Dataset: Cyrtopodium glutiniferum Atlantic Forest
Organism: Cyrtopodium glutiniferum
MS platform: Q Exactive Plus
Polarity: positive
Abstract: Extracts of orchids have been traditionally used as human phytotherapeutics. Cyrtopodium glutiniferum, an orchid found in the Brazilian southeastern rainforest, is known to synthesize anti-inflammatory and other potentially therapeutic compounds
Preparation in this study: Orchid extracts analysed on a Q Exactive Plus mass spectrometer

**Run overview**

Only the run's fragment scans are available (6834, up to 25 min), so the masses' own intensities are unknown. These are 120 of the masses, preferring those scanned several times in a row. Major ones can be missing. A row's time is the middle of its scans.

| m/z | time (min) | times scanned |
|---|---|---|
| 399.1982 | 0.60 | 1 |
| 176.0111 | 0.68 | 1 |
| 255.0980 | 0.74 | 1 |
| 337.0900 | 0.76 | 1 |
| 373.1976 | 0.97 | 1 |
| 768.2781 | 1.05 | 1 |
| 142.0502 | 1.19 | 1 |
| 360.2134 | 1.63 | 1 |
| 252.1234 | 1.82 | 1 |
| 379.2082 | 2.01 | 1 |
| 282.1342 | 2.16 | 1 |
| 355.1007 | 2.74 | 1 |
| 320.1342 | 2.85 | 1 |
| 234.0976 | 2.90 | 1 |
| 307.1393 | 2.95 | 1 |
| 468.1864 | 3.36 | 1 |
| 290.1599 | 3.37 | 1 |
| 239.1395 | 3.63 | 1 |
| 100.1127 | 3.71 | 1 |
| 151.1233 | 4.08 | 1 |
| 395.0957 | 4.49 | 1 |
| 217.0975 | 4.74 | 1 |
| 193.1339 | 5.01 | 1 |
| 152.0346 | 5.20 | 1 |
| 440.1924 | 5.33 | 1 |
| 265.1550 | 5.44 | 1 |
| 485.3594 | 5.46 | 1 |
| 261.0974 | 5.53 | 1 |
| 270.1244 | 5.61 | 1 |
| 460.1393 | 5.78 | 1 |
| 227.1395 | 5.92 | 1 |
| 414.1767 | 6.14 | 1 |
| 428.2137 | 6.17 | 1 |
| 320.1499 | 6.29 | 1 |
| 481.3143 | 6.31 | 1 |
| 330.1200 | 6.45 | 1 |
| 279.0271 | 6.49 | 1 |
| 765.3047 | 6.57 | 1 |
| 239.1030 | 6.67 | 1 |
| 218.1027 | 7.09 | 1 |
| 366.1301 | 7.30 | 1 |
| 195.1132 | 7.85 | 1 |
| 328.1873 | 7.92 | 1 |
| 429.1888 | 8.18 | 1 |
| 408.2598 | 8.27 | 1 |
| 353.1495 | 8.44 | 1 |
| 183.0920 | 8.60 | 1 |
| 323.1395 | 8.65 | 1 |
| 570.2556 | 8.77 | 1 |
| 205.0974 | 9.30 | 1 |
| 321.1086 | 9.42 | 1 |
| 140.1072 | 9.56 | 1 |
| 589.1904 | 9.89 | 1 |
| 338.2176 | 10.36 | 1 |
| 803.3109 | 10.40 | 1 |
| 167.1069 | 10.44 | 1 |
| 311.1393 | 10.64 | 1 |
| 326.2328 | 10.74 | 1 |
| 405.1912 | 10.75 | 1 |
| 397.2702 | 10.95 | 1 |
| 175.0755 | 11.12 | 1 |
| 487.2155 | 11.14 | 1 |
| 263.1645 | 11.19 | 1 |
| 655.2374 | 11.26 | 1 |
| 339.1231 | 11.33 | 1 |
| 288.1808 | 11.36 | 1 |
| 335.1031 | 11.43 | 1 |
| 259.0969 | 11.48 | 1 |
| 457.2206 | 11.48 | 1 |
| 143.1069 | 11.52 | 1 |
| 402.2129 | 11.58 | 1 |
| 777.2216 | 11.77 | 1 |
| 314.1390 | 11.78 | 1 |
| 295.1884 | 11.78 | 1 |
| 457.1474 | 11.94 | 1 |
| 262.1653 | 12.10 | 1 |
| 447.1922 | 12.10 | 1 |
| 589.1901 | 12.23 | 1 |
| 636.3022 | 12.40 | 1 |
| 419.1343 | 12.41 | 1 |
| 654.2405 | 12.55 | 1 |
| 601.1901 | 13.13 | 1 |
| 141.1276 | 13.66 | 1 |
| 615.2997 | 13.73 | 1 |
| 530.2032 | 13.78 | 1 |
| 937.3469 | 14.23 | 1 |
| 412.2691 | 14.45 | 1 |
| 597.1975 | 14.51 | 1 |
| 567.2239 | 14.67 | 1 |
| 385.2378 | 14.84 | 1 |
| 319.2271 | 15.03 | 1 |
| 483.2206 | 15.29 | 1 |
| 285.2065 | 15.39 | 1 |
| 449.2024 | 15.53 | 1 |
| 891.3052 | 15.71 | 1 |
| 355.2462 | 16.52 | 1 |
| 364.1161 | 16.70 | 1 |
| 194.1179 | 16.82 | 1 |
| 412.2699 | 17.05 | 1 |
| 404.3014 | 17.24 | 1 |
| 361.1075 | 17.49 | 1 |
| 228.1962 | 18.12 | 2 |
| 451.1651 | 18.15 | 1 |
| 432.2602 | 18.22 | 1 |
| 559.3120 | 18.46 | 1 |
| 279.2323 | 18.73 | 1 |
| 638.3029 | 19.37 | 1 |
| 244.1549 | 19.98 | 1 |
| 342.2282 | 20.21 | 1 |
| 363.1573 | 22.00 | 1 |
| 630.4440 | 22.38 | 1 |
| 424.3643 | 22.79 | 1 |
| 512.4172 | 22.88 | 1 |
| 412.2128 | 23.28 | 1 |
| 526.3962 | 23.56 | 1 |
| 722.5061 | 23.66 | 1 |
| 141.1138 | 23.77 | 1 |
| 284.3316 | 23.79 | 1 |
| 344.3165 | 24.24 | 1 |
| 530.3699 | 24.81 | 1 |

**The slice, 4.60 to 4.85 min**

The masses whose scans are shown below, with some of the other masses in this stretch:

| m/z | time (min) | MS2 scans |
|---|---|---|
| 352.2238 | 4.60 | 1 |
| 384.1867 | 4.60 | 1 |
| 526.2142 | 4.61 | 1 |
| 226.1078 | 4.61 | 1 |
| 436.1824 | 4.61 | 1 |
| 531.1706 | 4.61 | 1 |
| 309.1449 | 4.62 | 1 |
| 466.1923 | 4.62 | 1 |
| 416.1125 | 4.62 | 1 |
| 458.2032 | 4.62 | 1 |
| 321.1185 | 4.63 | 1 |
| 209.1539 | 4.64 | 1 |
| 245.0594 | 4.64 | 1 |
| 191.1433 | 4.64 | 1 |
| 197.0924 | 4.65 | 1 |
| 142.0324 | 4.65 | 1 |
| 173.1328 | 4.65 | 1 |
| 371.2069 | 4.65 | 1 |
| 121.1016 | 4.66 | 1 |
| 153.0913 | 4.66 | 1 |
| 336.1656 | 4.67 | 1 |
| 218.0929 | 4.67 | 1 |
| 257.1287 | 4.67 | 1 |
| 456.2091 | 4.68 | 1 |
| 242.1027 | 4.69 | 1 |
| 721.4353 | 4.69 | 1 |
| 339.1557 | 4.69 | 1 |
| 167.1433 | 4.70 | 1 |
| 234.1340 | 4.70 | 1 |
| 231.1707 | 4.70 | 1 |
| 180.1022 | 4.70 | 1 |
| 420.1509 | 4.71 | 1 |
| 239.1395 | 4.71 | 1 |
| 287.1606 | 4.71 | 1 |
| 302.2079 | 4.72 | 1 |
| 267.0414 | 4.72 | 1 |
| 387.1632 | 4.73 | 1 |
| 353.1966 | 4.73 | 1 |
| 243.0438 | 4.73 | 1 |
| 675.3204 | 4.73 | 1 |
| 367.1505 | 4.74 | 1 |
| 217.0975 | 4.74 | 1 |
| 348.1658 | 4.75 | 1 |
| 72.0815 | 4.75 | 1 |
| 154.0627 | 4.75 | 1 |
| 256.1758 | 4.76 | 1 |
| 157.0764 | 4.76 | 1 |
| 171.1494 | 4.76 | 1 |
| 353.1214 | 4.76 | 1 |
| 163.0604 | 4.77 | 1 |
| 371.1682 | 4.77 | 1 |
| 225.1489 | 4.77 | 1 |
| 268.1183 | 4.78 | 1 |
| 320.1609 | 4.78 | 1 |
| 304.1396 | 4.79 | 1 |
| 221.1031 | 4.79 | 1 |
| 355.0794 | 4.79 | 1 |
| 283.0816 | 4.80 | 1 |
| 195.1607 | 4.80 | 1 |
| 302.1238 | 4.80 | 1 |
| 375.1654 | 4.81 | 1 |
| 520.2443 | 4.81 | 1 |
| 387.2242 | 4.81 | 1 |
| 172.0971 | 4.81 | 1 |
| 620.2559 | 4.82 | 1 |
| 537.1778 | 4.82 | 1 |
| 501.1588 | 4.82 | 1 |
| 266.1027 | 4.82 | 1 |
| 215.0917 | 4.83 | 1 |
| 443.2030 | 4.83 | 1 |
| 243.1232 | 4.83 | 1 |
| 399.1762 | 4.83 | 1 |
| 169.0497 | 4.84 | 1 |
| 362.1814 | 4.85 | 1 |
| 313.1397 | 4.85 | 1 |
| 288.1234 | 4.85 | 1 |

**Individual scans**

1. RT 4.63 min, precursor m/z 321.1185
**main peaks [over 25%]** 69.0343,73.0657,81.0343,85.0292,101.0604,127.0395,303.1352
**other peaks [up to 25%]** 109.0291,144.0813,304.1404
Small ions: 127.0395 C6H7O3+, 101.0604 C5H9O2+, 81.0343 C5H5O+, 73.0657 C4H9O+, 69.0343 C4H5O+.

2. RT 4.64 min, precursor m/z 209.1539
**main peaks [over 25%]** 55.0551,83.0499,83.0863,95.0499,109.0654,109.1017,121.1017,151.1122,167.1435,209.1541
Fragments: 167.1435 C11H19O+, 151.1122 C10H15O+, 83.0863 C6H11+, 83.0499 C5H7O+. Composition C13H21O2+; not identified further.

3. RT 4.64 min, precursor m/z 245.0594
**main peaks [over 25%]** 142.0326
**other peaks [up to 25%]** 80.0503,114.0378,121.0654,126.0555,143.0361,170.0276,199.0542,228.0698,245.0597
Peaks explained: 170.0276 C7H8NO2S+, 142.0326 C6H8NOS+. Ion C9H13N2O4S+, likely [M+H]+ of C9H12N2O4S; structure open. Class: Carboxylic acids and derivatives.
Possible structures for C9H12N2O4S [M+H]+ (probability):
  0.10 O=C(O)CNC(=O)C1CSC2CCC(=O)N21 (in silico)
  0.05 O=C(O)CNC(=O)C12CCC(=O)N1CCS2 (in silico)
  0.85 other

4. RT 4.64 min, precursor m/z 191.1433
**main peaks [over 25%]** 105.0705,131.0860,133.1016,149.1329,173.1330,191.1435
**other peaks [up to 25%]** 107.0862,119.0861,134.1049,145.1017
Assigned product ions: 173.1330 C13H17+, 133.1016 C10H13+. Composition C13H19O+; not identified further.

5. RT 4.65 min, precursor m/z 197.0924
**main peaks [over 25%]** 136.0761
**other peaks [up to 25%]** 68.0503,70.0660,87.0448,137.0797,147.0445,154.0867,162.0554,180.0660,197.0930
Fragment formulas: 180.0660 C9H10NO3+, 154.0867 C8H12NO2+, 136.0761 C8H10NO+, 87.0448 C4H7O2+. Ion C9H13N2O3+, likely [M+H]+ of C9H12N2O3; structure open.
Possible structures for C9H12N2O3 [M+H]+ (probability):
  0.10 NC(=O)c1ccn(CCCC(=O)O)c1 (in silico)
  0.04 NC(=O)c1cccn1CCCC(=O)O (in silico)
  0.86 other

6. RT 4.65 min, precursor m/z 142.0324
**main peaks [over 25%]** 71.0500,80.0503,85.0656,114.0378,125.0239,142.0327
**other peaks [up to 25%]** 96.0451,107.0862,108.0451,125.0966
Fragments: 114.0378 C5H8NS+, 80.0503 C5H6N+. Composition C6H8NOS+; not identified further.

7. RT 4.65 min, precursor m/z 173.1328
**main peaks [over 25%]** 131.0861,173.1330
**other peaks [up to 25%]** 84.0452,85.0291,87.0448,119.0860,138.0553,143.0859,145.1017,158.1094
Composition C13H17+; not identified further.

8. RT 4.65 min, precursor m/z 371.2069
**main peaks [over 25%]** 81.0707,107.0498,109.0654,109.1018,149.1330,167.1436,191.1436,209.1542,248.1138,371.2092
Fragment formulas: 109.0654 C7H9O+, 107.0498 C7H7O+, 81.0707 C6H9+. Composition C19H31O7+; not identified further.

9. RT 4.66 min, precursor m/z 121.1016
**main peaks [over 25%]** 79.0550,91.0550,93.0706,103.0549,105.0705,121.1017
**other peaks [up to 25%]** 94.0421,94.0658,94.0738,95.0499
Peaks explained: 105.0705 C8H9+, 93.0706 C7H9+, 91.0550 C7H7+, 79.0550 C6H7+. Composition C9H13+; not identified further.

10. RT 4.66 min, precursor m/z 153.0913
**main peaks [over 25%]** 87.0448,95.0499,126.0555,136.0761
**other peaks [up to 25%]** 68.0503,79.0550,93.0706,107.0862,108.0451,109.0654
Losses from the precursor: CH2O2 to 107.0862, C2H4O2 to 93.0706. Small ions: 109.0654 C7H9O+, 108.0451 C6H6NO+, 107.0862 C8H11+, 95.0499 C6H7O+, 87.0448 C4H7O2+.

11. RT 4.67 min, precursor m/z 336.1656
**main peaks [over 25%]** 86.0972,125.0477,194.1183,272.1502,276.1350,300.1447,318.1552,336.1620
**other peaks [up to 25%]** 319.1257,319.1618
Losses from the precursor: H2O to 318.1552, 2 H2O to 300.1447, CH2O2 + H2O to 272.1502. Small ions: 86.0972 C5H12N+. Possible markers: 86.0972 (leucine or isoleucine immonium).

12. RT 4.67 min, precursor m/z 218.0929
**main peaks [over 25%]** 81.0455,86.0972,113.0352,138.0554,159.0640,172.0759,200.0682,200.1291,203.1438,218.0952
Small ions: 138.0554 C7H8NO2+, 113.0352 C4H5N2O2+, 86.0972 C5H12N+, 81.0455 C4H5N2+. Possible markers: 86.0972 (leucine or isoleucine immonium).

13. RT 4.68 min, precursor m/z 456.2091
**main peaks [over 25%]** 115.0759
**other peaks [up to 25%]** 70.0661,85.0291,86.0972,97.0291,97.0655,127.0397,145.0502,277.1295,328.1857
Fragment formulas: 115.0759 C6H11O2+, 85.0291 C4H5O2+. Ion C18H34NO12+, likely [M+NH4]+ of C18H30O12; structure open.

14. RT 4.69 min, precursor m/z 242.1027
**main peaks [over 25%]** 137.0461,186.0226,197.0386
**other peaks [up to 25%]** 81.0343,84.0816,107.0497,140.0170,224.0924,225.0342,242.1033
Composition C11H16NO5+; not identified further. This scan alone may not settle the call. Some main peaks are unassigned, so the spectrum may be mixed.

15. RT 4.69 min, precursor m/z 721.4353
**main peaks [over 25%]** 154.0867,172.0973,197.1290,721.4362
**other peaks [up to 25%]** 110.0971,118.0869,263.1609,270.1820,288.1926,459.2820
Small ions: 172.0973 C8H14NO3+, 154.0867 C8H12NO2+, 118.0869 C5H12NO2+, 110.0971 C7H12N+.

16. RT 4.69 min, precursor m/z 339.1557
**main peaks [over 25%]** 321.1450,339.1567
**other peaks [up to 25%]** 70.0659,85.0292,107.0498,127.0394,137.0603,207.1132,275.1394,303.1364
Losses from the precursor: H2O to 321.1450, 2 H2O to 303.1364, CH2O2 + H2O to 275.1394, C5H8O4 to 207.1132. Peaks explained: 303.1364 C16H19N2O4+, 137.0603 C8H9O2+, 127.0394 C6H7O3+, 107.0498 C7H7O+, 85.0292 C4H5O2+, 70.0659 C4H8N+. Composition C16H23N2O6+; not identified further.

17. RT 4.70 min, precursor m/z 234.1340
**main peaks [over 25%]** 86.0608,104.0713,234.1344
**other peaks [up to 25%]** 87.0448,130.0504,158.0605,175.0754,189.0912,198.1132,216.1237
Assigned product ions: 104.0713 C4H10NO2+, 86.0608 C4H8NO+. Hopantenic acid, C10H19NO5, [M+H]+, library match (level 2). SMILES CC(C)(CO)C(O)C(=O)NCCCC(=O)O. Class: Organic acids and derivatives / Carboxylic acids and derivatives.

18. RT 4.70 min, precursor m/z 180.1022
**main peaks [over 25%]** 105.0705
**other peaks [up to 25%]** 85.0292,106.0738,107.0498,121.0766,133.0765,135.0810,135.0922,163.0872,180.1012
Assigned product ions: 135.0810 C9H11O+, 107.0498 C7H7O+, 105.0705 C8H9+, 85.0292 C4H5O2+. Composition C10H14NO2+; not identified further.

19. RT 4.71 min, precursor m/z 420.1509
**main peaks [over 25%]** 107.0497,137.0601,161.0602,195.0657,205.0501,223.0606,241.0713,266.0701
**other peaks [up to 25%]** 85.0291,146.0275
Fragment formulas: 137.0601 C8H9O2+, 107.0497 C7H7O+. Ion C17H26NO11+, likely [M+NH4]+ of C17H22O11; structure open.

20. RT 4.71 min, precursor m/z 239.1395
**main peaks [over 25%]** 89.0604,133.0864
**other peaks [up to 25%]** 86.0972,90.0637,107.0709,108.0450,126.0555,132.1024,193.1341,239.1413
Fragment formulas: 193.1341 C11H17N2O+, 132.1024 C6H14NO2+, 126.0555 C6H8NO2+, 108.0450 C6H6NO+, 107.0709 C4H11O3+, 86.0972 C5H12N+. Composition C12H19N2O3+; not identified further.

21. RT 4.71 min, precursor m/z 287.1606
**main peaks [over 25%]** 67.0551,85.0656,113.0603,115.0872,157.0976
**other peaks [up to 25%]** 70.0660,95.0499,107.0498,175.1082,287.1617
Fragment formulas: 115.0872 C5H11N2O+, 113.0603 C6H9O2+, 67.0551 C5H7+. Ion C13H23N2O5+, likely [M+H]+ of C13H22N2O5; structure open. Class: Carboxylic acids and derivatives.
Possible structures for C13H22N2O5 [M+H]+ (probability):
  0.07 CC(=O)NC(CCCNC(=O)C=C(C)CCO)C(=O)O (in silico)
  0.03 CC(=O)NC(C=O)CCCN(O)C(=O)C=C(C)CCO (in silico)
  0.90 other

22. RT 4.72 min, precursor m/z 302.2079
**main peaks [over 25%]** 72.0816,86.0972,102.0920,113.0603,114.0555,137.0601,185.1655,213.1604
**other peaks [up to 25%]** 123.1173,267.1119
Fragment formulas: 86.0972 C5H12N+, 72.0816 C4H10N+. Tentative composition C14H28N3O4+.
Possible structures for C14H27N3O4 [M+H]+ (probability):
  0.15 Val-Leu-Ala, CC(C)CC(NC(=O)C(N)C(C)C)C(=O)NC(C)C(=O)O
  0.08 Leu-Val-Ala, CC(C)CC(N)C(=O)NC(C(=O)NC(C)C(=O)O)C(C)C
  0.05 Ile-Val-Ala, CCC(C)C(N)C(=O)NC(C(=O)NC(C)C(=O)O)C(C)C
  0.05 Val-Ile-Ala, CCC(C)C(NC(=O)C(N)C(C)C)C(=O)NC(C)C(=O)O
  0.67 other

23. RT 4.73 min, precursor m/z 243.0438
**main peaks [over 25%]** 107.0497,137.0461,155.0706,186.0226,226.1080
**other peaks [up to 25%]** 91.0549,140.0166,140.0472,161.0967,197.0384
Losses from the precursor: CH2O2 to 197.0384. Small ions: 155.0706 C8H11O3+, 107.0497 C7H7O+, 91.0549 C7H7+. Possible markers: 91.0549 (benzyl or tropylium).

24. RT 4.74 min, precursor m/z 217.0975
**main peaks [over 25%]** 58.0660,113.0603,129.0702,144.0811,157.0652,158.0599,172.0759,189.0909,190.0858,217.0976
Fragments: 158.0599 C10H8NO+, 144.0811 C10H10N+. Composition C12H13N2O2+; not identified further.

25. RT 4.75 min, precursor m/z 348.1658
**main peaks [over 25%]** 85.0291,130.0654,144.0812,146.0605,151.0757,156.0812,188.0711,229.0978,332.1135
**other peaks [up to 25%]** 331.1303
Fragments: 188.0711 C11H10NO2+, 151.0757 C9H11O2+. Composition C15H26NO8+; not identified further.

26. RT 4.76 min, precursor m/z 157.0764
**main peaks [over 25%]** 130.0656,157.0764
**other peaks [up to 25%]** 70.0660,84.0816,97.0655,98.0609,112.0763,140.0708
Ion C10H9N2+, likely [M+H]+ of C10H8N2; structure open.

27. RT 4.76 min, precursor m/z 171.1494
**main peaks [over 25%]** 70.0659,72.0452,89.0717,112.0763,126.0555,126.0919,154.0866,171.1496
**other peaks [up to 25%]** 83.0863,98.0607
Losses from the precursor: C2H7N to 126.0919, C3H9N to 112.0763. Fragments: 126.0919 C7H12NO+, 112.0763 C6H10NO+, 89.0717 C3H9N2O+, 83.0863 C6H11+, 72.0452 C3H6NO+, 70.0659 C4H8N+. Ion C9H19N2O+, likely [M+H]+ of C9H18N2O; structure open.
Possible structures for C9H18N2O [M+H]+ (probability):
  0.19 3-Cyclohexyl-1,1-dimethylurea, CN(C)C(=O)NC1CCCCC1
  0.81 other

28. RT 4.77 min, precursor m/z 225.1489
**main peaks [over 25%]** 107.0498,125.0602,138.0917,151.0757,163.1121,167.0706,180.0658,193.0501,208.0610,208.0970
Fragment formulas: 163.1121 C11H15O+, 125.0602 C7H9O2+. Composition C13H21O3+; not identified further.

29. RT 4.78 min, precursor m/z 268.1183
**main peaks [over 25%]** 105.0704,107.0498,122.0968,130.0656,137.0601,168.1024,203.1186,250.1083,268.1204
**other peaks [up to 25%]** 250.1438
Fragment formulas: 130.0656 C9H8N+, 107.0498 C7H7O+, 105.0704 C8H9+. Ion C13H18NO5+, likely [M+H]+ of C13H17NO5; structure open.

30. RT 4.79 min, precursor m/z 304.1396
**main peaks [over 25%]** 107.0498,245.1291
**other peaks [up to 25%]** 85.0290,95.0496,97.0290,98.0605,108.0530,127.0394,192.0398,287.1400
Assigned ions: 107.0498 C7H7O+, 85.0290 C4H5O2+. Ion C13H22NO7+, likely [M+NH4]+ of C13H18O7; structure open.

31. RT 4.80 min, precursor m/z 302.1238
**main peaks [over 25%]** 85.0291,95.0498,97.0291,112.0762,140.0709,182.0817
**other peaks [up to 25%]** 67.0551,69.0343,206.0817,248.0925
Peaks explained: 182.0817 C9H12NO3+, 140.0709 C7H10NO2+, 112.0762 C6H10NO+, 97.0291 C5H5O2+, 95.0498 C6H7O+, 85.0291 C4H5O2+. Composition C13H20NO7+; not identified further.

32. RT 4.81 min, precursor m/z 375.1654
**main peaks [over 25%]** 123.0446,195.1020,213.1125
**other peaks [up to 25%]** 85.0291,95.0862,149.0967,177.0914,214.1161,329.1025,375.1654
Fragment formulas: 213.1125 C11H17O4+, 195.1020 C11H15O3+, 123.0446 C7H7O2+. Ion C17H27O9+, likely [M+H]+ of C17H26O9; structure open.

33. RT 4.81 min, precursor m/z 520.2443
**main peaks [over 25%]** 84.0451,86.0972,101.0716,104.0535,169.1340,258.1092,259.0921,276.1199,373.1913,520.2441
Fragments: 276.1199 C10H18N3O6+, 84.0451 C4H6NO+. Ion C21H38N5O8S+, likely [M+H]+ of C21H37N5O8S; structure open.
Possible structures for C21H37N5O8S [M+H]+ (probability):
  0.13 CCC(C)C(N)C(=O)NC(CCSC)C(=O)NC(CCC(N)=O)C(=O)NC(CCC(=O)O)C(=O)O (in silico)
  0.87 other

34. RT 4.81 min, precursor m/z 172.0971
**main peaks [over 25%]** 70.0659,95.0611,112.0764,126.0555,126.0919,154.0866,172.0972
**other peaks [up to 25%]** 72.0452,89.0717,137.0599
Fragment formulas: 154.0866 C8H12NO2+, 126.0555 C6H8NO2+, 112.0764 C6H10NO+. Composition C8H14NO3+; not identified further.

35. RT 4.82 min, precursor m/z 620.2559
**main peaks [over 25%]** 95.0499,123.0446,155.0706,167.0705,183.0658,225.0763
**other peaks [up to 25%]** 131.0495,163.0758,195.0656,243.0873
Fragment formulas: 225.0763 C11H13O5+, 183.0658 C9H11O4+, 123.0446 C7H7O2+. Ion C27H42NO15+, likely [M+NH4]+ of C27H38O15; structure open.
Possible structures for C27H38O15 [M+NH4]+ (probability):
  0.09 COc1cc(C(O)C(CO)Oc2c(OC)cc(C(O)C(O)CO)cc2OC)ccc1OC1OC(CO)C(O)C(O)C1O (in silico)
  0.05 COc1cc(C(OC2OC(CO)C(O)C(O)C2O)C(CO)Oc2c(OC)cc(C(O)C(O)CO)cc2OC)ccc1O (in silico)
  0.86 other

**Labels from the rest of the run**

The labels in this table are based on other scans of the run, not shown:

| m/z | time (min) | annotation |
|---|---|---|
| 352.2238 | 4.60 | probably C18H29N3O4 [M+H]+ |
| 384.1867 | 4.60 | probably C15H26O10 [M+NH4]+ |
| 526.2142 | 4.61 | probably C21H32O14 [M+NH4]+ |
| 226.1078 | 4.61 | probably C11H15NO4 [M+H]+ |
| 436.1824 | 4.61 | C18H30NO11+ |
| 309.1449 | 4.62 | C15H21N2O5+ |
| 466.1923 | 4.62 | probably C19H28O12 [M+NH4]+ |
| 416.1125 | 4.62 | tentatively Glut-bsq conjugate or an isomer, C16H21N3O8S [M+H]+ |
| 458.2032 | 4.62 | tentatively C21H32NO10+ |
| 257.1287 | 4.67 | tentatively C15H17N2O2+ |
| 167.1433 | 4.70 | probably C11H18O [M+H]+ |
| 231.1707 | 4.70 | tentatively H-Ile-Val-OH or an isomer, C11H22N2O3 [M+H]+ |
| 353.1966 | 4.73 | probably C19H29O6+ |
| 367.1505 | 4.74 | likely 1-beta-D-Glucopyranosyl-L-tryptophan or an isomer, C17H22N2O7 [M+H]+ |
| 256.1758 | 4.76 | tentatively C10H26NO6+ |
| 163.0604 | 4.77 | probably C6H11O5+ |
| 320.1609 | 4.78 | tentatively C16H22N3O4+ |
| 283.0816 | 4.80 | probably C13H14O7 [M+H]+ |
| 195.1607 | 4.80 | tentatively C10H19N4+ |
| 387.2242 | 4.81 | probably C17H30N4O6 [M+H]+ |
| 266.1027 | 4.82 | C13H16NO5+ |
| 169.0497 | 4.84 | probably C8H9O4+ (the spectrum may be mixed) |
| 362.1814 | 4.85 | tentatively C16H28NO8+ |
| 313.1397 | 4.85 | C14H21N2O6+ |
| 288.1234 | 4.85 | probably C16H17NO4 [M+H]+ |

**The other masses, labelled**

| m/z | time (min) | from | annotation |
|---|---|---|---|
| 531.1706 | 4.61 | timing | probably [M+Na]+ of the molecule that gives 526.2142 (C21H32O14) |
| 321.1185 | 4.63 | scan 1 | no label |
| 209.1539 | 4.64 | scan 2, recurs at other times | C13H21O2+ (perhaps background, or a peak's tail) |
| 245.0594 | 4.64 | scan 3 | probably C9H12N2O4S [M+H]+ |
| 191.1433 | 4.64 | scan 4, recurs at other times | C13H19O+ (perhaps background, or a peak's tail) |
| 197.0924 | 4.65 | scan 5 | probably C9H12N2O3 [M+H]+ |
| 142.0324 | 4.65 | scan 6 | C6H8NOS+ |
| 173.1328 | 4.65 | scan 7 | C13H17+ |
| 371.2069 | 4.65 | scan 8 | C19H31O7+ |
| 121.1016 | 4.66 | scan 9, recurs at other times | C9H13+ (perhaps background, or a peak's tail) |
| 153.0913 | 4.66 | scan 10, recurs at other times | no label (perhaps background, or a peak's tail) |
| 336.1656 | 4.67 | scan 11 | no label |
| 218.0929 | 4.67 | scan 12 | no label |
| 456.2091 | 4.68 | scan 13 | probably C18H30O12 [M+NH4]+ |
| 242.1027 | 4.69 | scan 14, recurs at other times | probably C11H16NO5+ (the spectrum may be mixed) (perhaps background, or a peak's tail) |
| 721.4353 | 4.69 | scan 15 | no label |
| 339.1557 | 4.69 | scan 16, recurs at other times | C16H23N2O6+ (perhaps background, or a peak's tail) |
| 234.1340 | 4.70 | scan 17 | putatively Hopantenic acid, C10H19NO5 [M+H]+ |
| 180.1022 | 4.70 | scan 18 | C10H14NO2+ |
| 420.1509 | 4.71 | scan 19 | probably C17H22O11 [M+NH4]+ |
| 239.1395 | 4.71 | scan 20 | C12H19N2O3+ |
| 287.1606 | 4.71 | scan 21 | probably C13H22N2O5 [M+H]+ |
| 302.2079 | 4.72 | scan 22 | tentatively C14H28N3O4+ |
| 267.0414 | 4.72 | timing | probably [M+Na]+ of the molecule that gives 245.0594 (C9H12N2O4S) |
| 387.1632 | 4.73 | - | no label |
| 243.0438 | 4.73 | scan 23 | no label |
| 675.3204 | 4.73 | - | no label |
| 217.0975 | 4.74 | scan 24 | C12H13N2O2+ |
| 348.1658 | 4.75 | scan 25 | C15H26NO8+ |
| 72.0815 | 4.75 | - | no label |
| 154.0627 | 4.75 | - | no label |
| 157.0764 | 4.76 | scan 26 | probably C10H8N2 [M+H]+ |
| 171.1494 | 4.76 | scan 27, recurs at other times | probably C9H18N2O [M+H]+ (perhaps background, or a peak's tail) |
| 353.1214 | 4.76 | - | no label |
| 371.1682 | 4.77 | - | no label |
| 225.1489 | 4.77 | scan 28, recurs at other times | C13H21O3+ (perhaps background, or a peak's tail) |
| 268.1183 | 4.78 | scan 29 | probably C13H17NO5 [M+H]+ |
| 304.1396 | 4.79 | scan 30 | probably C13H18O7 [M+NH4]+ |
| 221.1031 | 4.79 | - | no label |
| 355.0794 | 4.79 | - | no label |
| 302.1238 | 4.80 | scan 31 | C13H20NO7+ |
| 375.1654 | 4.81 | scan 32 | probably C17H26O9 [M+H]+ |
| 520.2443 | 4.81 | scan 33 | probably C21H37N5O8S [M+H]+ |
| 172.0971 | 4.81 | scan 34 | C8H14NO3+ |
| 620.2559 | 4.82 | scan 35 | probably C27H38O15 [M+NH4]+ |
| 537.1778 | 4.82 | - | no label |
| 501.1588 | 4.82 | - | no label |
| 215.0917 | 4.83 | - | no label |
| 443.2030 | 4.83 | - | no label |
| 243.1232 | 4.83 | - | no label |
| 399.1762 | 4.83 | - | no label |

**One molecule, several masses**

- At 4.61 min, 2 masses probably come from one molecule, C21H32O14: 526.2142 [M+NH4]+ and 531.1706 [M+Na]+.
- At 4.64 min, 2 masses probably come from one molecule, C9H12N2O4S: 245.0594 [M+H]+ and 267.0414 [M+Na]+.